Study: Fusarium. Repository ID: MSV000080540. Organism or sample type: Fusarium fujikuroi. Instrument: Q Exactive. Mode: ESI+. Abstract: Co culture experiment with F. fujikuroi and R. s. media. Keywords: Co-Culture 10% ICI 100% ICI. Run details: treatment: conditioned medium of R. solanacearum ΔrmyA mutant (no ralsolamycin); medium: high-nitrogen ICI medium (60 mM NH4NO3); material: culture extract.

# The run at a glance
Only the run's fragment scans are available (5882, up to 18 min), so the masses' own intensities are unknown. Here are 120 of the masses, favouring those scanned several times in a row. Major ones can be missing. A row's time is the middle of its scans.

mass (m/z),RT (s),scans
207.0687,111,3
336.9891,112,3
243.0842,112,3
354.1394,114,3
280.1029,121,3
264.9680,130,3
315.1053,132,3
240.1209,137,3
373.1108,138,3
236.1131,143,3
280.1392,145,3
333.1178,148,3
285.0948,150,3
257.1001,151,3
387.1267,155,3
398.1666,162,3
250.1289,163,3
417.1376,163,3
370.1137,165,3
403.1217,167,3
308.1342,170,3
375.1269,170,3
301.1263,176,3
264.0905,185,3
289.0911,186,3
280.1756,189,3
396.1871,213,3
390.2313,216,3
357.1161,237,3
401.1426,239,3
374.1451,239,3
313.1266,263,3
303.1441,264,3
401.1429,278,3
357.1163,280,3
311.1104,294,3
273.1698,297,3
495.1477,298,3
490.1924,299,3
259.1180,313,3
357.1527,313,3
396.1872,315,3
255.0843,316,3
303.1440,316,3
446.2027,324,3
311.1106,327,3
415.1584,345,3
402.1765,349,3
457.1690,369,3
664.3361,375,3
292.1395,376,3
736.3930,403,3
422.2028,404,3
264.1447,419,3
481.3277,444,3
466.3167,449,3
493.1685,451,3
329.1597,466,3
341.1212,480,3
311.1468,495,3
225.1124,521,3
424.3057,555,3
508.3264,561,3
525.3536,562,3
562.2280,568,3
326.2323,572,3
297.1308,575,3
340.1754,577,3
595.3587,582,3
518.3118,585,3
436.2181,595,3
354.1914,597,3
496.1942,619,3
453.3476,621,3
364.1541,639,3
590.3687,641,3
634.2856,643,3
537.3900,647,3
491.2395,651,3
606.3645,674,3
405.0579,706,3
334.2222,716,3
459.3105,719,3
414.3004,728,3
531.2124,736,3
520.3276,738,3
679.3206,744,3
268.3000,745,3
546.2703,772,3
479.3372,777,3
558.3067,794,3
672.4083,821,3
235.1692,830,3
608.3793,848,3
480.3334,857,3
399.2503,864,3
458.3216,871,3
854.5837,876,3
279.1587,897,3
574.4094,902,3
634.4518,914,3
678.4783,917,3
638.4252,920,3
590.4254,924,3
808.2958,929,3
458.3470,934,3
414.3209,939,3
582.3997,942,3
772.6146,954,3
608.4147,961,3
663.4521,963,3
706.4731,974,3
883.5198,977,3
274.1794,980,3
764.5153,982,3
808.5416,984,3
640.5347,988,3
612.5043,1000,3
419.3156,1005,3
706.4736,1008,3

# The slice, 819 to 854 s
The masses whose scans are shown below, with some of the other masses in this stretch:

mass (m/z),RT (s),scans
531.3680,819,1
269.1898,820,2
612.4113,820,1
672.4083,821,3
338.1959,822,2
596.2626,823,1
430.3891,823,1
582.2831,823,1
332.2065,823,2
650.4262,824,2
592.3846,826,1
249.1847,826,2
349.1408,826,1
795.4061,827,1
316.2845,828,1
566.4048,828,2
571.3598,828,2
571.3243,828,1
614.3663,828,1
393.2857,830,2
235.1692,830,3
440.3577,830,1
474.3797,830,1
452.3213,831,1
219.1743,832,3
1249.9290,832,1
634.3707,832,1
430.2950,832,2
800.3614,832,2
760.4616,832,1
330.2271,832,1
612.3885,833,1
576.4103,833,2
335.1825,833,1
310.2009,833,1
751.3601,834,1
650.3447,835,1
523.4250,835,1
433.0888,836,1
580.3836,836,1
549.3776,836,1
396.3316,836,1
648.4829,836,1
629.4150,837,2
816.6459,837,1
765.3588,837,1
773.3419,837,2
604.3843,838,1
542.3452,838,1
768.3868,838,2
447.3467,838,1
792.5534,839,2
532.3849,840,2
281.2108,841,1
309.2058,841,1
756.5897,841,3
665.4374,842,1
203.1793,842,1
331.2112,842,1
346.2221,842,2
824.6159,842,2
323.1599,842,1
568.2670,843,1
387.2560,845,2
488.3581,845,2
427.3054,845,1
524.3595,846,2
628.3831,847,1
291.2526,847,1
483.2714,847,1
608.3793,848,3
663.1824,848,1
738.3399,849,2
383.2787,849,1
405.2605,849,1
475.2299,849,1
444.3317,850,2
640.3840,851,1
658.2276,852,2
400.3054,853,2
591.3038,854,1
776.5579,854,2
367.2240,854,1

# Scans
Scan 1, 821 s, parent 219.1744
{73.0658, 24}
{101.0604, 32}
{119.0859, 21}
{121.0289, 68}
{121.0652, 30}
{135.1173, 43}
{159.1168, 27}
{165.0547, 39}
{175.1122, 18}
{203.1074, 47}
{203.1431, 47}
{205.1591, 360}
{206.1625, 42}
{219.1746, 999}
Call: The ion is C15H23O+.
Fragment ions: 73.0658 = C4H9O+ | 119.0859 = C9H11+ | 121.0652 = C8H9O+ (loss of C7H14) | 135.1173 = C10H15+ (loss of C5H8O) | 159.1168 = C12H15+ (loss of C3H8O) | 175.1122 = C12H15O+ (loss of C3H8) | 203.1431 = C14H19O+ (loss of CH4) | 205.1591 = C14H21O+ (loss of CH2) | 219.1746 = C15H23O+ (precursor)
Structure candidates for C15H24O2 [M+H-H2O]+, most likely first: 2,6-di-tert-butyl-4-methoxyphenol, COc1cc(C(C)(C)C)c(O)c(C(C)(C)C)c1 0.12 | 3,5-Di-tert-butyl-4-hydroxybenzyl alcohol, CC(C)(C)c1cc(CO)cc(C(C)(C)C)c1O 0.10 | none of these 0.78

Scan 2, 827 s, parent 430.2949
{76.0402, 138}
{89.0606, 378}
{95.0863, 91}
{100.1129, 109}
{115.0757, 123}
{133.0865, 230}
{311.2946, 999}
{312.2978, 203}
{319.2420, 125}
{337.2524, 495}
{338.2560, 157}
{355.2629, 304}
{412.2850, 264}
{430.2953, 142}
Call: The ion is C26H40NO4+. Class: Steroids and steroid derivatives.
Fragment ions: 76.0402 = C2H6NO2+ | 95.0863 = C7H11+ | 100.1129 = C6H14N+ | 115.0757 = C6H11O2+ | 319.2420 = C24H31+ | 337.2524 = C24H33O+ (loss of C2H7NO3) | 355.2629 = C24H35O2+ (loss of C2H5NO2) | 412.2850 = C26H38NO3+ (loss of H2O) | 430.2953 = C26H40NO4+ (precursor)

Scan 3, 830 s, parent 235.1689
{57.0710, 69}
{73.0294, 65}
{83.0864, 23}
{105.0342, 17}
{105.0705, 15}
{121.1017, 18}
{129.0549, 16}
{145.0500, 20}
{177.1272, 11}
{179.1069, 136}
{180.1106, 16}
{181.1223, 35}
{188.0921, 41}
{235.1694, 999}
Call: Likely 3,5-Ditert-butyl-4-hydroxybenzaldehyde, CC(C)(C)c1cc(C=O)cc(C(C)(C)C)c1O (C15H22O2, [M+H]+).
Fragment ions: 57.0710 = C4H9+ (*C(C)(C)C) | 73.0294 = C3H5O2+ | 83.0864 = C6H11+ | 105.0342 = C7H5O+ benzoyl | 105.0705 = C8H9+ | 121.1017 = C9H13+ | 177.1272 = C12H17O+ (loss of C3H6O) | 179.1069 = C11H15O2+ (*c1cc(C=O)cc(C(C)(C)C)c1O) | 181.1223 = C11H17O2+ (loss of C4H6) | 235.1694 = C15H23O2+ (precursor)
Structure candidates for C15H22O2 [M+H]+, most likely first: 3,5-Ditert-butyl-4-hydroxybenzaldehyde, CC(C)(C)c1cc(C=O)cc(C(C)(C)C)c1O 0.77 | 3,5-Di-tert-butylsalicylaldehyde, CC(C)(C)c1cc(C=O)c(O)c(C(C)(C)C)c1 0.08 | none of these 0.15

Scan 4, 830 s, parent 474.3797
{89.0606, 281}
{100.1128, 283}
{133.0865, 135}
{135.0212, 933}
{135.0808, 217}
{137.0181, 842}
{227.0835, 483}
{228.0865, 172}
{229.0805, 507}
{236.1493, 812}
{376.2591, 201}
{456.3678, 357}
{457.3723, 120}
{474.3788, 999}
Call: Level 3: LDGTS 16:0 | C26H51NO6 | [M+H]+.
Fragment ions: 100.1128 = C6H14N+ | 135.0808 = C9H11O+ | 236.1493 = C10H22NO5+ | 456.3678 = C26H50NO5+ (loss of H2O) | 474.3788 = C26H52NO6+ (precursor)

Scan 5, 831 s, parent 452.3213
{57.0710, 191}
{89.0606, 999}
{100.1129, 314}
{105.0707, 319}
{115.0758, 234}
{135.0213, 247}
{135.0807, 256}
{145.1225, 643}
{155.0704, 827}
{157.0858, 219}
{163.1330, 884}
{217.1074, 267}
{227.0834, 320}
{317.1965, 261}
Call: The ion is C22H46NO8+.
Fragment ions: 57.0710 = C4H9+ | 89.0606 = C4H9O2+ | 105.0707 = C8H9+ | 115.0758 = C6H11O2+ | 135.0807 = C9H11O+ | 145.1225 = C8H17O2+ | 155.0704 = C8H11O3+ | 157.0858 = C8H13O3+ | 163.1330 = C8H19O3+ | 217.1074 = C10H17O5+

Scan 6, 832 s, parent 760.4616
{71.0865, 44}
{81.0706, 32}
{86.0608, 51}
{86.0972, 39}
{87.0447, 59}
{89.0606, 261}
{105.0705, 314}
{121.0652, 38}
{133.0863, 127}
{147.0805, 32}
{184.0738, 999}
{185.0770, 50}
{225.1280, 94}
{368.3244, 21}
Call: Low-mass fragments fit 105.0705 C8H9+, 89.0606 C4H9O2+, 87.0447 C4H7O2+, 86.0608 C4H8NO+. Often a marker: 89.0606 (polyethylene glycol unit); isomers are possible.

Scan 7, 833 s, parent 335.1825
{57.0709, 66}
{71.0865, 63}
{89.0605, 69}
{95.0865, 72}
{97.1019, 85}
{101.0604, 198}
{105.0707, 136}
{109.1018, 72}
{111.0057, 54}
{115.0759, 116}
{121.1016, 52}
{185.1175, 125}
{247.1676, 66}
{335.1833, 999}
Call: Ion C17H28NaO5+, likely [M+Na]+ of C17H28O5; structure open.
Fragment ions: 57.0709 = C4H9+ | 71.0865 = C5H11+ | 95.0865 = C7H11+ | 97.1019 = C7H13+ | 101.0604 = C5H9O2+ | 105.0707 = C8H9+ | 109.1018 = C8H13+ | 111.0057 = C3H4NaO3+ | 115.0759 = C6H11O2+ | 121.1016 = C9H13+ | 185.1175 = C10H17O3+ | 247.1676 = C14H24NaO2+ (loss of C3H4O3) | 335.1833 = C17H28NaO5+ (precursor)

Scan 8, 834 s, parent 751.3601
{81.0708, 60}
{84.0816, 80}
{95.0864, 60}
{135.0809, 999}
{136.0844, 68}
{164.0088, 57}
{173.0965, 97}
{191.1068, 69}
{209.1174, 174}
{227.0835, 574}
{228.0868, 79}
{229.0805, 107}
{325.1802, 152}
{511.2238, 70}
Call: Low-mass fragments fit 95.0864 C7H11+, 84.0816 C5H10N+, 81.0708 C6H9+.

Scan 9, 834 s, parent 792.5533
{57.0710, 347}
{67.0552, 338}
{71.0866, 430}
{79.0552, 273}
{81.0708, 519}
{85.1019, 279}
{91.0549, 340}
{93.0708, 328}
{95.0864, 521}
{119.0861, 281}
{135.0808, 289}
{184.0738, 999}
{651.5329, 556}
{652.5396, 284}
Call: Ion formula probably C45H79NO8P+.
Fragment ions: 57.0710 = C4H9+ | 67.0552 = C5H7+ | 71.0866 = C5H11+ | 79.0552 = C6H7+ | 81.0708 = C6H9+ | 85.1019 = C6H13+ | 91.0549 = C7H7+ | 93.0708 = C7H9+ | 95.0864 = C7H11+ | 119.0861 = C9H11+ | 135.0808 = C9H11O+ | 184.0738 = C5H15NO4P+

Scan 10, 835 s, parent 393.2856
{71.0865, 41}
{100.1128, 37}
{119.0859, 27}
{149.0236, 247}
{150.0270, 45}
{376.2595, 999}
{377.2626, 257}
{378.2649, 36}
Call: Ion formula probably C21H37N4O3+.
Fragment ions: 71.0865 = C5H11+ | 149.0236 = C8H5O3+ | 376.2595 = C21H34N3O3+ (loss of NH3)
Structure candidates for C21H33N3O3 [M+NH4]+, most likely first: CC(C)(C)C(=O)Nc1cc(NC(=O)C(C)(C)C)cc(NC(=O)C(C)(C)C)c1 0.25 | none of these 0.75

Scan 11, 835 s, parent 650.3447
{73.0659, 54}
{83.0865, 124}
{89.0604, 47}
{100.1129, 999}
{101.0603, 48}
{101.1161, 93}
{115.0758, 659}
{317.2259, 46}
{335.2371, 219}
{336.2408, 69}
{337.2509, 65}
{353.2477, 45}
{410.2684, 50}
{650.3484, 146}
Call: Ion C36H53KNO7+, likely [M+K]+ of C36H53NO7; structure open. This ion alone may not settle the call.
Fragment ions: 73.0659 = C4H9O+ | 83.0865 = C6H11+ | 100.1129 = C6H14N+ | 101.0603 = C5H9O2+ | 115.0758 = C6H11O2+ | 337.2509 = C19H38KO2+ | 650.3484 = C36H53KNO7+ (precursor)

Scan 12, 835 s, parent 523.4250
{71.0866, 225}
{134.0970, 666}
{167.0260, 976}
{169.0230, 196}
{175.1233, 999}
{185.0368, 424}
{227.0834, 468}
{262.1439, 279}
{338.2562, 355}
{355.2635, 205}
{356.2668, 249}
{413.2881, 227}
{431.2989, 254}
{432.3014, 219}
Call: Ion formula probably C34H55N2O2+.

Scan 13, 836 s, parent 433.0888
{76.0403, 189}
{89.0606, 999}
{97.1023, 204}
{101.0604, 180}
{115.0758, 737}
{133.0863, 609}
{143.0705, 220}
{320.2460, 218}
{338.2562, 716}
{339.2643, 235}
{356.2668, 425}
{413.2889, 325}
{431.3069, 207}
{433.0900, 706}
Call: Ion formula probably C22H18NaO8+.

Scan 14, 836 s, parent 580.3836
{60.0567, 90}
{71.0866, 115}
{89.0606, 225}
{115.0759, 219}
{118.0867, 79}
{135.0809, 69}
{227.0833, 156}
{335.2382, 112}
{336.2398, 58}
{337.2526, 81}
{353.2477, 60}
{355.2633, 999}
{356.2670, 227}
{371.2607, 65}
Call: Ion C32H54NO8+, likely [M+NH4]+ of C32H50O8; structure open.
Fragment ions: 71.0866 = C5H11+ | 115.0759 = C6H11O2+ | 135.0809 = C9H11O+ | 336.2398 = C16H34NO6+ | 355.2633 = C24H35O2+ | 371.2607 = C24H35O3+

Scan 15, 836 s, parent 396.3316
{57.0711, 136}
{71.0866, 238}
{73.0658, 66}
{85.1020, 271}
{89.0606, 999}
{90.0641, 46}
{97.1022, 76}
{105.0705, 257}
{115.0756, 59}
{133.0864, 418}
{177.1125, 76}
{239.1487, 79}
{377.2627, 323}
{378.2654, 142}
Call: Ion C20H46NO6+, likely [M+NH4]+ of C20H42O6; structure open. Class: Organooxygen compounds.
Fragment ions: 57.0711 = C4H9+ | 71.0866 = C5H11+ | 73.0658 = C4H9O+ | 85.1020 = C6H13+ | 89.0606 = C4H9O2+ | 97.1022 = C7H13+ | 105.0705 = C8H9+ | 115.0756 = C6H11O2+ | 133.0864 = C6H13O3+ | 177.1125 = C8H17O4+ | 239.1487 = C10H23O6+
Structure candidates for C20H42O6 [M+NH4]+, most likely first: 2-[2-[2-[2-(2-decoxyethoxy)ethoxy]ethoxy]ethoxy]ethanol, CCCCCCCCCCOCCOCCOCCOCCOCCO 0.28 | CCCCCCC(C)CCOCCOCCOCCOCCOCCO 0.04 | CCCCCCCC(C)COCCOCCOCCOCCOCCO 0.04 | none of these 0.64

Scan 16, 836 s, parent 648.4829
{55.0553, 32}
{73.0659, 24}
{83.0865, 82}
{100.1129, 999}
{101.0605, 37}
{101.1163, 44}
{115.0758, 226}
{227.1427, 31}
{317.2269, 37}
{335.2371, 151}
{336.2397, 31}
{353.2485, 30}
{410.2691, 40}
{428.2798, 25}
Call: Formula candidates: C38H66NO7+, score 0.58. If C38H66NO7+: assigned product ions: 335.2371 C24H31O+, 115.0758 C6H11O2+, 100.1129 C6H14N+, 83.0865 C6H11+.

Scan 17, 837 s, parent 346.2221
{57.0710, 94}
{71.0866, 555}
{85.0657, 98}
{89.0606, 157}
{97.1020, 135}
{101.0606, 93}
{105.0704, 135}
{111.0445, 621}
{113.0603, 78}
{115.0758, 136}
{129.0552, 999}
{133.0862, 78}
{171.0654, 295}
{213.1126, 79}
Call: Ion C17H32NO6+, likely [M+NH4]+ of C17H28O6; structure open.
Fragment ions: 57.0710 = C4H9+ | 71.0866 = C5H11+ | 85.0657 = C5H9O+ | 89.0606 = C4H9O2+ | 97.1020 = C7H13+ | 101.0606 = C5H9O2+ | 105.0704 = C8H9+ | 111.0445 = C6H7O2+ | 113.0603 = C6H9O2+ | 115.0758 = C6H11O2+ | 129.0552 = C6H9O3+ | 133.0862 = C6H13O3+ | 171.0654 = C8H11O4+ | 213.1126 = C11H17O4+

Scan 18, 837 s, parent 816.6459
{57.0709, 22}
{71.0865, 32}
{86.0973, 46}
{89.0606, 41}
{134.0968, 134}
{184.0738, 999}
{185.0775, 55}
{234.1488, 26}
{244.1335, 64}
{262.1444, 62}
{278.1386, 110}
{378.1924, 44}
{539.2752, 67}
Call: [M+H]+ of PC 38:1, C46H90NO8P (rule-based lipid annotation). Sum composition; the individual chains are not resolved.
Fragment ions: 86.0973 = C5H12N+ | 134.0968 = C9H12N+ | 184.0738 = C5H15NO4P+ | 244.1335 = C15H18NO2+ | 262.1444 = C15H20NO3+ | 278.1386 = C15H20NO4+

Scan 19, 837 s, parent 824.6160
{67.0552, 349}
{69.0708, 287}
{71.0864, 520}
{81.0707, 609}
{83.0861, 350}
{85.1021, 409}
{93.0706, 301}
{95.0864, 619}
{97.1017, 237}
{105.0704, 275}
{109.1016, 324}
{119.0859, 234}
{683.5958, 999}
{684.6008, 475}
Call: phosphatidylethanolamine; PE 42:4; C47H86NO8P; [M+H]+.
Fragment ions: 67.0552 = C5H7+ | 69.0708 = C5H9+ | 71.0864 = C5H11+ | 81.0707 = C6H9+ | 83.0861 = C6H11+ | 85.1021 = C6H13+ | 93.0706 = C7H9+ | 95.0864 = C7H11+ | 97.1017 = C7H13+ | 105.0704 = C8H9+ | 109.1016 = C8H13+ | 119.0859 = C9H11+

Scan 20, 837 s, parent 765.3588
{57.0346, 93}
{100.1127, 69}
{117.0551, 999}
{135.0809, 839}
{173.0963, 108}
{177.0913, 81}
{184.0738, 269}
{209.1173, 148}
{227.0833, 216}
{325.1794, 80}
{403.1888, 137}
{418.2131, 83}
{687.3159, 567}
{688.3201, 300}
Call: Mass differences fit C6H6 to 687.3159. Low-mass fragments fit 117.0551 C5H9O3+, 100.1127 C6H14N+, 57.0346 C3H5O+.

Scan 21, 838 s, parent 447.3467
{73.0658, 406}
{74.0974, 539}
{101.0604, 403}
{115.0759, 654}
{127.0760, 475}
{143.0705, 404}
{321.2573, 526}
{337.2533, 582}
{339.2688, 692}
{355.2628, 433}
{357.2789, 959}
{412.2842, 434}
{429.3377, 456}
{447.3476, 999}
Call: Likely CCC(O)COC(=O)CCC(C)C1CCC2C3CCC4CC(O)CCC4(C)C3CC(O)C12C or a close isomer (C28H48O5, [M+H-H2O]+). Class: Steroids and steroid derivatives.
Fragment ions: 73.0658 = C4H9O+ | 101.0604 = C5H9O2+ | 115.0759 = C6H11O2+ | 127.0760 = C7H11O2+ | 357.2789 = C24H37O2+ (loss of C4H10O2) | 429.3377 = C28H45O3+ (loss of H2O) | 447.3476 = C28H47O4+ (precursor)

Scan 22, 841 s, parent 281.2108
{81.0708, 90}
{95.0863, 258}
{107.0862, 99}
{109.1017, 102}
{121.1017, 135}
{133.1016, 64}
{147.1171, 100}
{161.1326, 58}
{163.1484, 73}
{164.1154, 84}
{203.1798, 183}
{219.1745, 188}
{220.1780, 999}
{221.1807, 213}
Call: Ion C17H29O3+, likely [M+H]+ of C17H28O3; structure open. Much of the strong signal is not assigned to this ion.

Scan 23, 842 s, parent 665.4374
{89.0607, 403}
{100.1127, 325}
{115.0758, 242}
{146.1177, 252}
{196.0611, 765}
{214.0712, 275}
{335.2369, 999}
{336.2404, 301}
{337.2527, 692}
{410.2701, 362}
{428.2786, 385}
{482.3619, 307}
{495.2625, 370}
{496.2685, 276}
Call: Low-mass fragments fit 100.1127 C6H14N+, 89.0607 C4H9O2+. Often a marker: 89.0607 (polyethylene glycol unit); isomers are possible.

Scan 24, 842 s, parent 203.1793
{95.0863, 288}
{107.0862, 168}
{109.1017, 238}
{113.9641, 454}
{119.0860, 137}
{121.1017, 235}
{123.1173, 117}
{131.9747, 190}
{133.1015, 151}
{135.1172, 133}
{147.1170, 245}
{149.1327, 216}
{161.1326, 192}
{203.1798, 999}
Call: The ion is C15H23+.
Fragment ions: 95.0863 = C7H11+ | 107.0862 = C8H11+ (loss of C7H12) | 109.1017 = C8H13+ (loss of C7H10) | 119.0860 = C9H11+ (loss of C6H12) | 121.1017 = C9H13+ (loss of C6H10) | 123.1173 = C9H15+ (loss of C6H8) | 133.1015 = C10H13+ (loss of C5H10) | 135.1172 = C10H15+ (loss of C5H8) | 147.1170 = C11H15+ (loss of C4H8) | 149.1327 = C11H17+ (loss of C4H6) | 161.1326 = C12H17+ (loss of C3H6) | 203.1798 = C15H23+ (precursor)

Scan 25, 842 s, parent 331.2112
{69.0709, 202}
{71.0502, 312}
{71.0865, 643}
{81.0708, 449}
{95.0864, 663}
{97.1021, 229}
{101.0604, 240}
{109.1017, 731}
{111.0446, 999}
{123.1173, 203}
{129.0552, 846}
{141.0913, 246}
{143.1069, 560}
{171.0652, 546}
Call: Ion C17H31O6+, likely [M+H]+ of C17H30O6; structure open.
Fragment ions: 69.0709 = C5H9+ | 71.0502 = C4H7O+ | 71.0865 = C5H11+ | 81.0708 = C6H9+ | 95.0864 = C7H11+ | 97.1021 = C7H13+ | 101.0604 = C5H9O2+ | 109.1017 = C8H13+ | 111.0446 = C6H7O2+ | 123.1173 = C9H15+ | 129.0552 = C6H9O3+ | 141.0913 = C8H13O2+ | 143.1069 = C8H15O2+ | 171.0652 = C8H11O4+

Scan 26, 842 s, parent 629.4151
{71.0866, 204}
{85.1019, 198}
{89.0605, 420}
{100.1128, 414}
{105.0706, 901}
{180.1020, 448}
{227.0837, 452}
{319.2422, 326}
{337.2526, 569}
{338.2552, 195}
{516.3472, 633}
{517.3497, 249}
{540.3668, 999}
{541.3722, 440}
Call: Appears at about the same time as scan 11, and the two masses fit one molecule, C36H53NO7, as [M+K]+ there and [M+NH4]+ here. That would make the ion C36H57N2O7+.
Fragment ions: 71.0866 = C5H11+ | 85.1019 = C6H13+ | 100.1128 = C6H14N+ | 105.0706 = C8H9+ | 180.1020 = C10H14NO2+ | 227.0837 = C13H11N2O2+ | 319.2422 = C24H31+ | 337.2526 = C24H33O+ | 516.3472 = C34H46NO3+

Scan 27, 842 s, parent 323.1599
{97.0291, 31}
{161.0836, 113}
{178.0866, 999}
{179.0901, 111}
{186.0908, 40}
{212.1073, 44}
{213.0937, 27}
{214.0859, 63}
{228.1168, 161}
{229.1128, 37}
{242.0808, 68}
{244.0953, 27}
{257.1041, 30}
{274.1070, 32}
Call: Ion C16H23N2O5+, likely [M+NH4]+ of C16H19NO5; structure open.
Fragment ions: 161.0836 = C10H11NO+• | 178.0866 = C10H12NO2+ | 212.1073 = C14H14NO+ | 214.0859 = C13H12NO2+ | 228.1168 = C15H16O2+• | 242.0808 = C14H12NO3+

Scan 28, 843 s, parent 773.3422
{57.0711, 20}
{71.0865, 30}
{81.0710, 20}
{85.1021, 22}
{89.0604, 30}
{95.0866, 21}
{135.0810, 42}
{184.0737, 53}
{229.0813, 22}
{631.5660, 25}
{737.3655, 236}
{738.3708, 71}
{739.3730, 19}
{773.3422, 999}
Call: Mass differences fit HCl to 737.3655. Low-mass fragments fit 95.0866 C7H11+, 89.0604 C4H9O2+, 85.1021 C6H13+, 81.0710 C6H9+, 71.0865 C5H11+, 57.0711 C4H9+.

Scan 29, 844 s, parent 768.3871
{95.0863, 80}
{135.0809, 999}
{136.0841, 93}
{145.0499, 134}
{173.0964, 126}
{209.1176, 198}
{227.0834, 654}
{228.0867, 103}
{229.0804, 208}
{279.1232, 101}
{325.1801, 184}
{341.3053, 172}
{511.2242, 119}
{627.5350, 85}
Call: Low-mass fragments fit 95.0863 C7H11+.

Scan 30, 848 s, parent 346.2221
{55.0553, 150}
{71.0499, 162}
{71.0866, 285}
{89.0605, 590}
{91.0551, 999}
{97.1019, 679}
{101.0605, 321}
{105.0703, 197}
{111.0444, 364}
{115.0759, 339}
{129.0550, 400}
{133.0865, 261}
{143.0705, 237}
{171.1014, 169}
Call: Ion formula probably C17H32NO6+.
Fragment ions: 55.0553 = C4H7+ | 71.0499 = C4H7O+ | 71.0866 = C5H11+ | 89.0605 = C4H9O2+ | 91.0551 = C7H7+ | 97.1019 = C7H13+ | 101.0605 = C5H9O2+ | 105.0703 = C8H9+ | 111.0444 = C6H7O2+ | 115.0759 = C6H11O2+ | 129.0550 = C6H9O3+ | 133.0865 = C6H13O3+ | 171.1014 = C9H15O3+

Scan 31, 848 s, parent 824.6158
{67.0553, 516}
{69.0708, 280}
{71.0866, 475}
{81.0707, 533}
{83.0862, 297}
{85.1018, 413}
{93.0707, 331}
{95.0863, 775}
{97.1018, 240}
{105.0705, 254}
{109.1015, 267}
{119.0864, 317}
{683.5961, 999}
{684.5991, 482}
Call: The ion is C47H87NO8P+. Class: Glycerophospholipids.
Fragment ions: 67.0553 = C5H7+ | 69.0708 = C5H9+ | 71.0866 = C5H11+ | 81.0707 = C6H9+ | 83.0862 = C6H11+ | 85.1018 = C6H13+ | 93.0707 = C7H9+ | 95.0863 = C7H11+ | 97.1018 = C7H13+ | 105.0705 = C8H9+ | 109.1015 = C8H13+ | 119.0864 = C9H11+ | 683.5961 = C45H79O4+

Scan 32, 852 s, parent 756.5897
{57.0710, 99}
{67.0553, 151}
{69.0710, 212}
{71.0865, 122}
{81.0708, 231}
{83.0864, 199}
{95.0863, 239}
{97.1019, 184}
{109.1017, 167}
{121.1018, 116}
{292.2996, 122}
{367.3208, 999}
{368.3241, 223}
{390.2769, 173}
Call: Ion C43H83NO7P+, likely [M+H]+ of C43H82NO7P; structure open. Class: Glycerophospholipids.
Fragment ions: 57.0710 = C4H9+ | 67.0553 = C5H7+ | 69.0710 = C5H9+ | 71.0865 = C5H11+ | 81.0708 = C6H9+ | 83.0864 = C6H11+ | 95.0863 = C7H11+ | 97.1019 = C7H13+ | 109.1017 = C8H13+ | 121.1018 = C9H13+ | 292.2996 = C20H38N+ | 367.3208 = C23H43O3+ | 390.2769 = C20H41NO4P+

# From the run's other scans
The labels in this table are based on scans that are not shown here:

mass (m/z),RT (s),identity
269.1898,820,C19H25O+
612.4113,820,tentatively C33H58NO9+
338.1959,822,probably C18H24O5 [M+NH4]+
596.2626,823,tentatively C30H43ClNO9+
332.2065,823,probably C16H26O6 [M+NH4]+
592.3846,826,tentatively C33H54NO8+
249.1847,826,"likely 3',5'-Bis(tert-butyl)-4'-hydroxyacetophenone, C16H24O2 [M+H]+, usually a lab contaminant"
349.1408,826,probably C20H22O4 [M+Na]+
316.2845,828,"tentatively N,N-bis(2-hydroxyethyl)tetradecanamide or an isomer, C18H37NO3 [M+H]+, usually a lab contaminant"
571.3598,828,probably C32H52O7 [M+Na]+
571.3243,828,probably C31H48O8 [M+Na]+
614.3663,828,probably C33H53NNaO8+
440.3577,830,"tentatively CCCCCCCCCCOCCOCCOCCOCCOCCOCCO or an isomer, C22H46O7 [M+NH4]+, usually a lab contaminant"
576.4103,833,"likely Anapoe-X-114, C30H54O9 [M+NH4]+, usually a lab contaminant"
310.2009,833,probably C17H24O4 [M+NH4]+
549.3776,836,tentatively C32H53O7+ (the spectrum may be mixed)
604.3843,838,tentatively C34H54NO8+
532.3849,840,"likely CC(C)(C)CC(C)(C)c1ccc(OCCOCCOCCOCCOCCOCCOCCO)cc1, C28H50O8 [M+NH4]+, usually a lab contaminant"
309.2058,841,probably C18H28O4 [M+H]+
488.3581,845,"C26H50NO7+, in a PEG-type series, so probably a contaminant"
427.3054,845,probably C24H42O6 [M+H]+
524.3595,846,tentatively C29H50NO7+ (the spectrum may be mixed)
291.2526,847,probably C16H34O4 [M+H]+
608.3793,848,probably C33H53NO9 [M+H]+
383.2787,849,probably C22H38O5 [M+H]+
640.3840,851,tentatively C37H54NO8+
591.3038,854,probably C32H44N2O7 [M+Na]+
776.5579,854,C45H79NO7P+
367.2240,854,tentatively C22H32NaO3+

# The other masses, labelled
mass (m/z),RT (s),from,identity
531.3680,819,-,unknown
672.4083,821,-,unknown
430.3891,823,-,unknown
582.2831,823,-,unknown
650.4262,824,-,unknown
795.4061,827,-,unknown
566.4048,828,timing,probably [M+NH4]+ of the molecule that gives 571.3598 (C32H52O7)
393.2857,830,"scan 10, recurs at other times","tentatively C21H37N4O3+ (perhaps background, or a peak's tail)"
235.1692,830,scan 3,"likely 3,5-Ditert-butyl-4-hydroxybenzaldehyde, C15H22O2 [M+H]+, usually a lab contaminant"
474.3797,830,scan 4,"LDGTS 16:0, C26H51NO6 [M+H]+"
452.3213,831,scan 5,C22H46NO8+
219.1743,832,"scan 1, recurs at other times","C15H23O+ (perhaps background, or a peak's tail)"
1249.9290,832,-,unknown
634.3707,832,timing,probably [M+Na]+ of the molecule that gives 629.4150 (C36H53NO7)
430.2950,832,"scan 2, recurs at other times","C26H40NO4+ (perhaps background, or a peak's tail)"
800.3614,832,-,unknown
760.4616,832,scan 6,unknown
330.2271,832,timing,probably [M+NH4]+ of the molecule that gives 335.1825 (C17H28O5)
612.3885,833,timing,probably [M+H]+ of the molecule that gives 629.4150 (C36H53NO7)
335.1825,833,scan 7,probably C17H28O5 [M+Na]+
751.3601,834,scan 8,unknown
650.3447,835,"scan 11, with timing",probably [M+K]+ of the molecule that gives 629.4150 (C36H53NO7)
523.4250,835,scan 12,tentatively C34H55N2O2+
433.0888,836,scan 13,tentatively C22H18NaO8+
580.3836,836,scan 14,probably C32H50O8 [M+NH4]+
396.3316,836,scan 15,probably C20H42O6 [M+NH4]+
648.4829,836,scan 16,unknown
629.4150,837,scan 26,probably C36H53NO7 [M+NH4]+
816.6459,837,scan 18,"PC 38:1, C46H90NO8P [M+H]+"
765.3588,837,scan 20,unknown
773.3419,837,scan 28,unknown
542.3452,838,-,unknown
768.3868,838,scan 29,unknown
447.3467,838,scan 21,"likely CCC(O)COC(=O)CCC(C)C1CCC2C3CCC4CC(O)CCC4(C)C3CC(O)C12C or an isomer, C28H48O5 [M+H-H2O]+"
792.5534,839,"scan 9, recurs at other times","tentatively C45H79NO8P+ (perhaps background, or a peak's tail)"
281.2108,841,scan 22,probably C17H28O3 [M+H]+ (the spectrum may be mixed)
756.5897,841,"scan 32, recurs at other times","probably C43H82NO7P [M+H]+ (perhaps background, or a peak's tail)"
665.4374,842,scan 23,unknown
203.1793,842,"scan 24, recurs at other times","C15H23+ (perhaps background, or a peak's tail)"
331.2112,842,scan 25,probably C17H30O6 [M+H]+
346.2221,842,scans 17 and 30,probably C17H28O6 [M+NH4]+
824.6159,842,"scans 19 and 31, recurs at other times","PE 42:4, C47H86NO8P [M+H]+ (perhaps background, or a peak's tail)"
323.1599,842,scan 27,probably C16H19NO5 [M+NH4]+
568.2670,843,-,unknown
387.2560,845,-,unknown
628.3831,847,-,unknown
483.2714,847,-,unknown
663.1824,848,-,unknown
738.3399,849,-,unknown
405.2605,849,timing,probably [M+Na]+ of the molecule that gives 383.2787 (C22H38O5)
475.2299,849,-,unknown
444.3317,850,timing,probably [M+NH4]+ of the molecule that gives 427.3054 (C24H42O6)
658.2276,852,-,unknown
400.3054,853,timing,probably [M+NH4]+ of the molecule that gives 383.2787 (C22H38O5)

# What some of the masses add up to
- At 828 s, 2 masses probably come from one molecule, C32H52O7: 571.3598 [M+Na]+ and 566.4048 [M+NH4]+.
- At 833 s, 2 masses probably come from one molecule, C17H28O5: 335.1825 [M+Na]+ and 330.2271 [M+NH4]+.
- At 837 s, 4 masses probably come from one molecule, C36H53NO7: 629.4150 [M+NH4]+, 612.3885 [M+H]+, 634.3707 [M+Na]+ and 650.3447 [M+K]+.
- At 845 s, 2 masses probably come from one molecule, C24H42O6: 427.3054 [M+H]+ and 444.3317 [M+NH4]+.
- At 849 s, 3 masses probably come from one molecule, C22H38O5: 383.2787 [M+H]+, 405.2605 [M+Na]+ and 400.3054 [M+NH4]+.